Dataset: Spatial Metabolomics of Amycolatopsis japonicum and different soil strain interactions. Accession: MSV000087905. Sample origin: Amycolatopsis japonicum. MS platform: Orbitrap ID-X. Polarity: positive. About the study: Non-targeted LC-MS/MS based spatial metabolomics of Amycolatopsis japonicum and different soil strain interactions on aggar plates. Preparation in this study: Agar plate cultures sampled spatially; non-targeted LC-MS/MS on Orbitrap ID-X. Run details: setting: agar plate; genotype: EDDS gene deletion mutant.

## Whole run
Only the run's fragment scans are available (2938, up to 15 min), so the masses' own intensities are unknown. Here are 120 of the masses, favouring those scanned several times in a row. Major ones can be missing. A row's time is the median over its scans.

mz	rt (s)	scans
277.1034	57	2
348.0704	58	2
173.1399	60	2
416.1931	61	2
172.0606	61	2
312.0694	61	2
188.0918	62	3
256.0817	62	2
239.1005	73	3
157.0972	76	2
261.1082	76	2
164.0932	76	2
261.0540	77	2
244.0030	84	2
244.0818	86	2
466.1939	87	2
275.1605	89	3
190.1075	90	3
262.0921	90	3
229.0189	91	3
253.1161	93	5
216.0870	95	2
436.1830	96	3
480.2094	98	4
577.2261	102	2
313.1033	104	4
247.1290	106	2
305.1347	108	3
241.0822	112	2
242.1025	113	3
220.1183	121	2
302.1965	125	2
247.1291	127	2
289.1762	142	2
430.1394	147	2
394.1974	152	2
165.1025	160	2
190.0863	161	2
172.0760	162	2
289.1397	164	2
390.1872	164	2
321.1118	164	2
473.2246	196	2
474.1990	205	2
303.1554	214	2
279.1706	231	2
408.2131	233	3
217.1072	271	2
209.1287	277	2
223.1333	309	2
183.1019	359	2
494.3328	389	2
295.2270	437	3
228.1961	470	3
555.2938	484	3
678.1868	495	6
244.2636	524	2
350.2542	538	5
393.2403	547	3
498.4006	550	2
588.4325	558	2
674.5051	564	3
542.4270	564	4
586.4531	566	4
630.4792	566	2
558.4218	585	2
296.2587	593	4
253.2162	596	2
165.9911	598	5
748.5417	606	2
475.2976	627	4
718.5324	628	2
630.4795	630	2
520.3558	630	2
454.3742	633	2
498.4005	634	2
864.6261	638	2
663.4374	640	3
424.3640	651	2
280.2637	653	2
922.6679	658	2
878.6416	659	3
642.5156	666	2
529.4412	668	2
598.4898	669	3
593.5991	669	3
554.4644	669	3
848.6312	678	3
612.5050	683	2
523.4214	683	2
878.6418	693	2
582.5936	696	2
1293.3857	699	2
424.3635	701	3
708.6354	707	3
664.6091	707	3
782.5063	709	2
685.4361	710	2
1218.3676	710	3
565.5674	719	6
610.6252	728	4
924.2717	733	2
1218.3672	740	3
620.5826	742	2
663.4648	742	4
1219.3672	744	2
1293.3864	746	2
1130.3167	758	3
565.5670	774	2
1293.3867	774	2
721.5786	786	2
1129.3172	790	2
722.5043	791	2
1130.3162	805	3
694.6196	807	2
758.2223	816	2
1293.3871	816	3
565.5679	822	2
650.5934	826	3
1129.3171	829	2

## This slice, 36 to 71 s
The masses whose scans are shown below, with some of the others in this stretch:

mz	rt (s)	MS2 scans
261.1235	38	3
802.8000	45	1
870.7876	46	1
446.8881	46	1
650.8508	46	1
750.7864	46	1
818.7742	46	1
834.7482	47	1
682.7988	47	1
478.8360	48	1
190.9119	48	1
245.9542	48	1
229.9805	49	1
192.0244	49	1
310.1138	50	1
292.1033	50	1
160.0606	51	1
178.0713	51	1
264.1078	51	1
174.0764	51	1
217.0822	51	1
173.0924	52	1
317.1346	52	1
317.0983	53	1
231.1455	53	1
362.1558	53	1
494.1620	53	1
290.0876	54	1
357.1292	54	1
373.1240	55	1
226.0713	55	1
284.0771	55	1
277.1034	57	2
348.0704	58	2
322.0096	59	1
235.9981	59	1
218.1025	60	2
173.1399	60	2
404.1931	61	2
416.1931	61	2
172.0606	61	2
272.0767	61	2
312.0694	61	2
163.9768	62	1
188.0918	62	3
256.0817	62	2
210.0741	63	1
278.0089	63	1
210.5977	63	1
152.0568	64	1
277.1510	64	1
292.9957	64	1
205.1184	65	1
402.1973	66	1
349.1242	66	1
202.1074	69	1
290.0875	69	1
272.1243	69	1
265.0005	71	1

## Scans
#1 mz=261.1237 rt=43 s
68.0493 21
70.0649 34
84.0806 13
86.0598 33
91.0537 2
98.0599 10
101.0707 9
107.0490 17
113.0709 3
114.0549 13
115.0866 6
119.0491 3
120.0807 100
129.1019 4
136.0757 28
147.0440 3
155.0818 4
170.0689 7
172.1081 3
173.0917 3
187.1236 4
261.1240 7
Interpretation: The ion is C14H17N2O3+. Class: Carboxylic acids and derivatives.
Annotated peaks: 68.0493: C4H6N+; 70.0649: C4H8N+; 84.0806: C5H10N+; 86.0598: C4H8NO+; 98.0599: C5H8NO+; 101.0707: C4H9N2O+; 107.0490: C7H7O+; 114.0549: C5H8NO2+; 115.0866: C5H11N2O+; 120.0807: C8H10N+; 136.0757: C8H10NO+; 261.1240: C14H17N2O3+ precursor

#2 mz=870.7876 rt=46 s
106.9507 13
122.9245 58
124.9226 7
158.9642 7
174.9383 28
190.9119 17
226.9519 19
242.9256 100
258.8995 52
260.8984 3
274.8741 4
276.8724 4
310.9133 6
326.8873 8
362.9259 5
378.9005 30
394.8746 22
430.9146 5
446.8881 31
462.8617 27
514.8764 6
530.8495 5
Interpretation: Reads as salt cluster ion (C12O12F18Na5K2+).

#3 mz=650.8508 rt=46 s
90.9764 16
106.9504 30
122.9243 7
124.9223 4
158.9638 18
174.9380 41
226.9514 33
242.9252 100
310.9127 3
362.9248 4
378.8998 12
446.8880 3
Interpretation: Reads as inorganic or metal-containing ion.

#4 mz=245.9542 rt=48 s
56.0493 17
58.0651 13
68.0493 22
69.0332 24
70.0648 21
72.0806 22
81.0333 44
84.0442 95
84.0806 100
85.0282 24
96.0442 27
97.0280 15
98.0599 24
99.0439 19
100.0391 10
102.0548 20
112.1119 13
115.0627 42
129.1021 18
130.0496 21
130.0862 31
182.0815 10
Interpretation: No confident match or formula.

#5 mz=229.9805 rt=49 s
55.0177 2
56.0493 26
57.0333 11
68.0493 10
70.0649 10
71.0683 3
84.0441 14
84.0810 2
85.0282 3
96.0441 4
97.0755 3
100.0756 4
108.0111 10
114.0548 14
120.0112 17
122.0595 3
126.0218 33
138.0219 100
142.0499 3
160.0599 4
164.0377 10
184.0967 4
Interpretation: Unassigned.

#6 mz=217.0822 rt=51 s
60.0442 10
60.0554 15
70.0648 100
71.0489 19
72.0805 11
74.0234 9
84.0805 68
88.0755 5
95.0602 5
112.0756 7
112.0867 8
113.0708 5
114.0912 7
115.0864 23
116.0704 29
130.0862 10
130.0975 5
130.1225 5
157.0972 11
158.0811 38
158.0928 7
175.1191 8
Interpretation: Ion formula probably C8H13N2O5+.
Annotated peaks: 60.0442: C2H6NO+; 70.0648: C4H8N+; 71.0489: C4H7O+; 72.0805: C4H10N+; 74.0234: C2H4NO2+; 84.0805: C5H10N+; 88.0755: C4H10NO+; 95.0602: C5H7N2+; 112.0756: C6H10NO+; 113.0708: C5H9N2O+; 114.0912: C6H12NO+; 115.0864: C5H11N2O+; 116.0704: C5H10NO2+; 130.0862: C6H12NO2+ loss of C2HNO3; 158.0811: C7H12NO3+ loss of CHNO2

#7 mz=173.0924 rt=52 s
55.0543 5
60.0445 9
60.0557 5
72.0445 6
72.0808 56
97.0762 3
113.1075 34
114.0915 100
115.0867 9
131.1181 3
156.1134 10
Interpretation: Ion formula probably C7H13N2O3+.
Annotated peaks: 55.0543: C4H7+; 60.0445: C2H6NO+; 72.0445: C3H6NO+; 72.0808: C4H10N+; 114.0915: C6H12NO+ loss of CHNO2; 115.0867: C5H11N2O+ loss of C2H2O2

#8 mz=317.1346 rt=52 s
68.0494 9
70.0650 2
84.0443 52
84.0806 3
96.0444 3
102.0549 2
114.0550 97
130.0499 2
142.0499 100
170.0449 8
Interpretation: Likely formula C13H20N2O7 ([M+H]+, ion C13H21N2O7+). Class: Carboxylic acids and derivatives.
Annotated peaks: 68.0494: C4H6N+; 84.0443: C4H6NO+; 114.0550: C5H8NO2+; 142.0499: C6H8NO3+; 170.0449: C7H8NO4+

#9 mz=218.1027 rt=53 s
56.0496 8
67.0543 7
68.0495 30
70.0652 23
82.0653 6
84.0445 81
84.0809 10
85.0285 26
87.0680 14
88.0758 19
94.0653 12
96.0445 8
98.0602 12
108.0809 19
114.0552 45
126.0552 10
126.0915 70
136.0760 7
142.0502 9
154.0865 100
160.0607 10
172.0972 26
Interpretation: Likely formula C9H15NO5 ([M+H]+, ion C9H16NO5+). Class: Carboxylic acids and derivatives.
Annotated peaks: 56.0496: C3H6N+; 67.0543: C5H7+; 68.0495: C4H6N+; 70.0652: C4H8N+; 82.0653: C5H8N+; 84.0445: C4H6NO+; 84.0809: C5H10N+; 85.0285: C4H5O2+; 88.0758: C4H10NO+; 94.0653: C6H8N+; 96.0445: C5H6NO+; 98.0602: C5H8NO+; 108.0809: C7H10N+; 114.0552: C5H8NO2+; 126.0552: C6H8NO2+ loss of C3H8O3; 126.0915: C7H12NO+ loss of C2H4O4; 136.0760: C8H10NO+; 142.0502: C6H8NO3+ loss of C3H8O2; 154.0865: C8H12NO2+ loss of CH2O2 + H2O; 160.0607: C6H10NO4+ loss of C3H6O; 172.0972: C8H14NO3+ loss of CH2O2
Structure candidates for C9H15NO5 [M+H]+, most likely first: CC(=O)C(C)NC(CCC(=O)O)C(=O)O (in silico) 0.18; other 0.82

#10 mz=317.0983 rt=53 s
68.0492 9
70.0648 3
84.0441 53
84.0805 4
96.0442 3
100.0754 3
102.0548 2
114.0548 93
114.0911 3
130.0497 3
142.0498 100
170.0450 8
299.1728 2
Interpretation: Likely formula C12H16N2O8 ([M+H]+, ion C12H17N2O8+). Class: Carboxylic acids and derivatives.
Annotated peaks: 68.0492: C4H6N+; 84.0441: C4H6NO+; 114.0548: C5H8NO2+; 142.0498: C6H8NO3+; 170.0450: C7H8NO4+
Structure candidates for C12H16N2O8 [M+H]+, most likely first: O=C(O)CCC(NC(=O)CN1C(=O)CCC1C(=O)O)C(=O)O (in silico) 0.16; O=C(O)CCC(NC(=O)C1CCC(=O)N1CC(=O)O)C(=O)O (in silico) 0.04; other 0.80

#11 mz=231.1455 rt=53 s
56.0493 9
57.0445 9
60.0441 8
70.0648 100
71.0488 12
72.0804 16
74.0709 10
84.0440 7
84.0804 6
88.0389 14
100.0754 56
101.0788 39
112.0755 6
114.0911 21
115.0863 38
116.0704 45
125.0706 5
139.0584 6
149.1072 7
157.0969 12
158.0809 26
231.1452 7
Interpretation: Likely formula C9H18N4O3 ([M+H]+, ion C9H19N4O3+). Class: Carboxylic acids and derivatives.
Annotated peaks: 56.0493: C3H6N+; 57.0445: C2H5N2+; 60.0441: C2H6NO+; 70.0648: C4H8N+; 71.0488: C4H7O+; 72.0804: C4H10N+; 84.0440: C4H6NO+; 84.0804: C5H10N+; 88.0389: C3H6NO2+; 100.0754: C5H10NO+; 112.0755: C6H10NO+; 114.0911: C6H12NO+; 115.0863: C5H11N2O+; 116.0704: C5H10NO2+; 125.0706: C6H9N2O+; 157.0969: C7H13N2O2+ loss of C2H6N2O; 158.0809: C7H12NO3+ loss of C2H7N3; 231.1452: C9H19N4O3+ precursor

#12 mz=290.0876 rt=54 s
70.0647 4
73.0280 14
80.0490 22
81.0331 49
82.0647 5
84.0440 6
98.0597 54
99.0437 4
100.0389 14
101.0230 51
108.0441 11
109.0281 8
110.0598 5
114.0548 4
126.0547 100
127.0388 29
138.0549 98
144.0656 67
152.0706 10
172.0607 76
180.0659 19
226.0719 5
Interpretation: Likely formula C11H15NO8 ([M+H]+, ion C11H16NO8+). Class: Carboxylic acids and derivatives.
Annotated peaks: 70.0647: C4H8N+; 73.0280: C3H5O2+; 80.0490: C5H6N+; 81.0331: C5H5O+; 82.0647: C5H8N+; 84.0440: C4H6NO+; 98.0597: C5H8NO+; 99.0437: C5H7O2+; 100.0389: C4H6NO2+; 101.0230: C4H5O3+; 108.0441: C6H6NO+; 109.0281: C6H5O2+; 110.0598: C6H8NO+; 114.0548: C5H8NO2+; 126.0547: C6H8NO2+; 127.0388: C6H7O3+; 138.0549: C7H8NO2+; 144.0656: C6H10NO3+; 152.0706: C8H10NO2+; 172.0607: C7H10NO4+; 180.0659: C9H10NO3+
Structure candidates for C11H15NO8 [M+H]+, most likely first: 2-succinylamino-6-oxoheptanedioic acid, O=C(O)CCC(=O)NC(CCCC(=O)C(=O)O)C(=O)O 0.48; other 0.52

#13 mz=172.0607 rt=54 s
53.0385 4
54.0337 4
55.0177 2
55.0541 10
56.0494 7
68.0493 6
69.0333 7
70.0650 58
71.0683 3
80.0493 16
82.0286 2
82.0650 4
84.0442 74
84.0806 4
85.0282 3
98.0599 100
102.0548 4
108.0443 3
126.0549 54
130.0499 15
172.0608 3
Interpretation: The ion is C7H10NO4+.
Annotated peaks: 53.0385: C4H5+; 54.0337: C3H4N+; 55.0541: C4H7+; 56.0494: C3H6N+; 68.0493: C4H6N+; 69.0333: C4H5O+; 70.0650: C4H8N+; 80.0493: C5H6N+ loss of C2H4O4; 84.0442: C4H6NO+ loss of C3H4O3; 84.0806: C5H10N+ loss of C2O4; 98.0599: C5H8NO+ loss of C2H2O3; 102.0548: C4H8NO2+ loss of C3H2O2; 126.0549: C6H8NO2+ loss of CH2O2; 130.0499: C5H8NO3+ loss of C2H2O; 172.0608: C7H10NO4+ precursor

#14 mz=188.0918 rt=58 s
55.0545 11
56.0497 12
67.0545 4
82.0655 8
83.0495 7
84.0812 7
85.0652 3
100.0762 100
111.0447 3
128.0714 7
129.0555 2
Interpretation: The ion is C8H14NO4+. Class: Carboxylic acids and derivatives.
Annotated peaks: 55.0545: C4H7+; 56.0497: C3H6N+; 67.0545: C5H7+; 82.0655: C5H8N+; 83.0495: C5H7O+; 84.0812: C5H10N+; 100.0762: C5H10NO+ loss of C3H4O3; 128.0714: C6H10NO2+ loss of C2H4O2

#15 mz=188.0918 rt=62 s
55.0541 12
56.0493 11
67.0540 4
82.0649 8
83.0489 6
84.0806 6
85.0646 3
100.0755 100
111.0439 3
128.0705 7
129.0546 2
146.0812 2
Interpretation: The ion is C8H14NO4+. Class: Carboxylic acids and derivatives.
Annotated peaks: 55.0541: C4H7+; 56.0493: C3H6N+; 67.0540: C5H7+; 82.0649: C5H8N+; 83.0489: C5H7O+; 84.0806: C5H10N+; 100.0755: C5H10NO+ loss of C3H4O3; 128.0705: C6H10NO2+ loss of C2H4O2

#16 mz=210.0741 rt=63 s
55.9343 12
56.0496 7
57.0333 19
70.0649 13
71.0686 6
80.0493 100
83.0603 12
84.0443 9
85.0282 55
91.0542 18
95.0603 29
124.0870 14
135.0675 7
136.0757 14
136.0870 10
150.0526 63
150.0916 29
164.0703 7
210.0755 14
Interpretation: Ion formula probably C8H13NNaO4+. Another ion of the same compound would help confirm this.
Annotated peaks: 56.0496: C3H6N+; 57.0333: C3H5O+; 70.0649: C4H8N+; 80.0493: C5H6N+; 84.0443: C4H6NO+; 85.0282: C4H5O2+; 91.0542: C7H7+; 136.0757: C8H10NO+; 150.0526: C6H9NNaO2+ loss of C2H4O2; 210.0755: C8H13NNaO4+ precursor

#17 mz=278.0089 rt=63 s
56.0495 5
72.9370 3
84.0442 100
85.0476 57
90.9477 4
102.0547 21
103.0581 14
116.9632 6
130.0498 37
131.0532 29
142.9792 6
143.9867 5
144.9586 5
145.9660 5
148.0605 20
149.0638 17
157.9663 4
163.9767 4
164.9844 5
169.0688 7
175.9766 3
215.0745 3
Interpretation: Fragments with one fitting formula: 130.0498 C5H8NO3+, 84.0442 C4H6NO+.

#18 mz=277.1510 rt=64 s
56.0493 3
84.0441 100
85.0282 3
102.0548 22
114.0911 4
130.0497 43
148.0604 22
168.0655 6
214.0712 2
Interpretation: Fragments with one fitting formula: 168.0655 C8H10NO3+, 148.0604 C5H10NO4+, 130.0497 C5H8NO3+, 102.0548 C4H8NO2+, 84.0441 C4H6NO+.

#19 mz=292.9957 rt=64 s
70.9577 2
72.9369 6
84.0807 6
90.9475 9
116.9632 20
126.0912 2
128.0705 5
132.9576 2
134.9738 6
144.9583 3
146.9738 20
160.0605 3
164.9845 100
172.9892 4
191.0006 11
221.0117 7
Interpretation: Reads as inorganic or metal-containing ion.

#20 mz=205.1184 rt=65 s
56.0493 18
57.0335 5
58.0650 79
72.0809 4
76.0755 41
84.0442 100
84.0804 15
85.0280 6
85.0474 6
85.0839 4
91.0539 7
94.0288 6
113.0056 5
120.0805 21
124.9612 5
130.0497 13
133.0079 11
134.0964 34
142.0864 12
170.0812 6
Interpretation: Likely formula C8H16N2O4 ([M+H]+, ion C8H17N2O4+). Class: Carboxylic acids and derivatives.
Annotated peaks: 56.0493: C3H6N+; 57.0335: C3H5O+; 58.0650: C3H8N+; 72.0809: C4H10N+; 76.0755: C3H10NO+; 84.0442: C4H6NO+; 84.0804: C5H10N+; 85.0280: C4H5O2+; 91.0539: C7H7+; 94.0288: C5H4NO+; 130.0497: C5H8NO3+ loss of C3H9NO; 142.0864: C7H12NO2+ loss of CH5NO2; 170.0812: C8H12NO3+ loss of H2O + NH3

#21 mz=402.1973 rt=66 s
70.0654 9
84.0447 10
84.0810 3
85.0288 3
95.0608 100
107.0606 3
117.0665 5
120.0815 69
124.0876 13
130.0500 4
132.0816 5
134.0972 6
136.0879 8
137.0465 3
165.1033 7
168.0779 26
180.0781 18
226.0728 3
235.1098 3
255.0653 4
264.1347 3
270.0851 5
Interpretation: Fragments with one fitting formula: 95.0608 C5H7N2+, 84.0447 C4H6NO+, 70.0654 C4H8N+.

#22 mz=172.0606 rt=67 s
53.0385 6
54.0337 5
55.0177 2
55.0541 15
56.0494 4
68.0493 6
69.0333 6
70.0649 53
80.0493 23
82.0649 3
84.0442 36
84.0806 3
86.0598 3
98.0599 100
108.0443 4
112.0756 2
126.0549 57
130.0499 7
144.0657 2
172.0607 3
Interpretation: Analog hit: 2,6-Piperidinedicarboxylic acid | O=C(O)C1CCCC(C(=O)O)N1 | [M+H]+ | delta -2.0157 | -H2. Formula C7H9NO4, [M+H]+. The formula is firmer than the structure.
Annotated peaks: 53.0385: C4H5+; 55.0541: C4H7+; 68.0493: C4H6N+; 69.0333: C4H5O+; 70.0649: C4H8N+; 80.0493: C5H6N+ loss of C2H4O4; 82.0649: C5H8N+ loss of C2H2O4; 98.0599: C5H8NO+ loss of C2H2O3; 126.0549: C6H8NO2+ loss of CH2O2; 172.0607: C7H10NO4+ precursor

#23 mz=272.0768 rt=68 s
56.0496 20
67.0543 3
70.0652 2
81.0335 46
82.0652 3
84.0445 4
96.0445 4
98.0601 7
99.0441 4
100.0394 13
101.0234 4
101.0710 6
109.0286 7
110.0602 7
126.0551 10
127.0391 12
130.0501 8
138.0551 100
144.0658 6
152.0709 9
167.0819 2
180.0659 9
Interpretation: The ion is C11H14NO7+. Class: Carboxylic acids and derivatives.
Annotated peaks: 56.0496: C3H6N+; 81.0335: C5H5O+; 98.0601: C5H8NO+; 100.0394: C4H6NO2+; 109.0286: C6H5O2+; 110.0602: C6H8NO+; 126.0551: C6H8NO2+; 127.0391: C6H7O3+; 130.0501: C5H8NO3+; 138.0551: C7H8NO2+; 144.0658: C6H10NO3+; 152.0709: C8H10NO2+; 180.0659: C9H10NO3+ loss of C2H4O4
Structure candidates, most likely first: 2-succinylamino-6-oxoheptanedioic acid, O=C(O)CCC(=O)NC(CCCC(=O)C(=O)O)C(=O)O as [M+H-H2O]+ 0.25; 2-(2,5-dioxopyrrolidin-1-yl)-6-oxoheptanedioic acid, O=C(O)C(=O)CCCC(C(=O)O)N1C(=O)CCC1=O as [M+H]+ 0.10; other 0.65

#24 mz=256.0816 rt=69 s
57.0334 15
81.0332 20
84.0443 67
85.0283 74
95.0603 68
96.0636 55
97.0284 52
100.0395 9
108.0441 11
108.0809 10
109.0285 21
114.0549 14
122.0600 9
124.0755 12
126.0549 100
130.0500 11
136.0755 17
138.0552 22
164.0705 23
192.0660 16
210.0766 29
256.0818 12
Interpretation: The ion is C11H14NO6+.
Annotated peaks: 57.0334: C3H5O+; 81.0332: C5H5O+; 84.0443: C4H6NO+; 85.0283: C4H5O2+; 97.0284: C5H5O2+; 100.0395: C4H6NO2+; 108.0441: C6H6NO+; 108.0809: C7H10N+; 109.0285: C6H5O2+; 114.0549: C5H8NO2+; 122.0600: C7H8NO+; 124.0755: C7H10NO+; 126.0549: C6H8NO2+; 130.0500: C5H8NO3+; 136.0755: C8H10NO+; 138.0552: C7H8NO2+; 164.0705: C9H10NO2+ loss of C2H4O4; 192.0660: C10H10NO3+ loss of CH2O2 + H2O; 210.0766: C10H12NO4+ loss of CH2O2; 256.0818: C11H14NO6+ precursor

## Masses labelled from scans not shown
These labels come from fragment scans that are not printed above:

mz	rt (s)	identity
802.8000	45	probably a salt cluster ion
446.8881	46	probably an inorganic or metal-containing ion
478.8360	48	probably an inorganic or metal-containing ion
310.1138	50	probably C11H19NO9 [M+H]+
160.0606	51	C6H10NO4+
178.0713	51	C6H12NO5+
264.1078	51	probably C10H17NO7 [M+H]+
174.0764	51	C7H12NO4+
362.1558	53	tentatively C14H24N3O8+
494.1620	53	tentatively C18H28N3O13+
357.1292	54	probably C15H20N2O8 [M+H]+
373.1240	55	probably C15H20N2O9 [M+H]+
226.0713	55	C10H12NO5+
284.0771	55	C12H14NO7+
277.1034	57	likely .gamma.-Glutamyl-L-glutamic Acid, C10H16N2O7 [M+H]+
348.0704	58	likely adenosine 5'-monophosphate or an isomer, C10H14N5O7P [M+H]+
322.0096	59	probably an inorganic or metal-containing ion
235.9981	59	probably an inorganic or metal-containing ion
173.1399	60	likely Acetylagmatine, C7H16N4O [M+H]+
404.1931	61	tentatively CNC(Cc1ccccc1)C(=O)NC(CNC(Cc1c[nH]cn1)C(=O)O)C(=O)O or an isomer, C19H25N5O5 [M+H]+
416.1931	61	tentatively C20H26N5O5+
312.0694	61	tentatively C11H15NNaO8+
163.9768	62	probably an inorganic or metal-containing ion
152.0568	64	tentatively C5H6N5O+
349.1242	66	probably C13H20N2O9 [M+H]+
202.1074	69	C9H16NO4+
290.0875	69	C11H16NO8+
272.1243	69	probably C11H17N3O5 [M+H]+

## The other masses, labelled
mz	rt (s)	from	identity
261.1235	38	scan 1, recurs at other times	C14H17N2O3+ (perhaps background, or a peak's tail)
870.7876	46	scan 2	probably a salt cluster ion
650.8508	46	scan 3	probably an inorganic or metal-containing ion
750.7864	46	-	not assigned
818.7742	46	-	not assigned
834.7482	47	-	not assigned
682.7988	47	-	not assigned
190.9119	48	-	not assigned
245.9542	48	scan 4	not assigned
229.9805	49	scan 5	not assigned
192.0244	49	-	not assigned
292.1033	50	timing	probably [M+H-H2O]+ of the molecule that gives 310.1138 (C11H19NO9)
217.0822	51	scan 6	tentatively C8H13N2O5+
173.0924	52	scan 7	tentatively C7H13N2O3+
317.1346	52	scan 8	probably C13H20N2O7 [M+H]+
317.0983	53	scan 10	probably C12H16N2O8 [M+H]+
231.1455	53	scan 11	probably C9H18N4O3 [M+H]+
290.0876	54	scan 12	probably C11H15NO8 [M+H]+
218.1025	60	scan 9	probably C9H15NO5 [M+H]+
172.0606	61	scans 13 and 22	probably C7H9NO4 [M+H]+
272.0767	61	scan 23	C11H14NO7+
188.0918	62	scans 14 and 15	C8H14NO4+
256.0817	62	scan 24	C11H14NO6+
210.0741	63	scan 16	tentatively C8H13NNaO4+
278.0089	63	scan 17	not assigned
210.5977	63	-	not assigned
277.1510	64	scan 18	not assigned
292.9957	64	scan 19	probably an inorganic or metal-containing ion
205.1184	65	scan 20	probably C8H16N2O4 [M+H]+
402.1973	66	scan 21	not assigned
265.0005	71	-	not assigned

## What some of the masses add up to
- At 50 s, 2 masses probably come from one molecule, C11H19NO9: 310.1138 [M+H]+ and 292.1033 [M+H-H2O]+.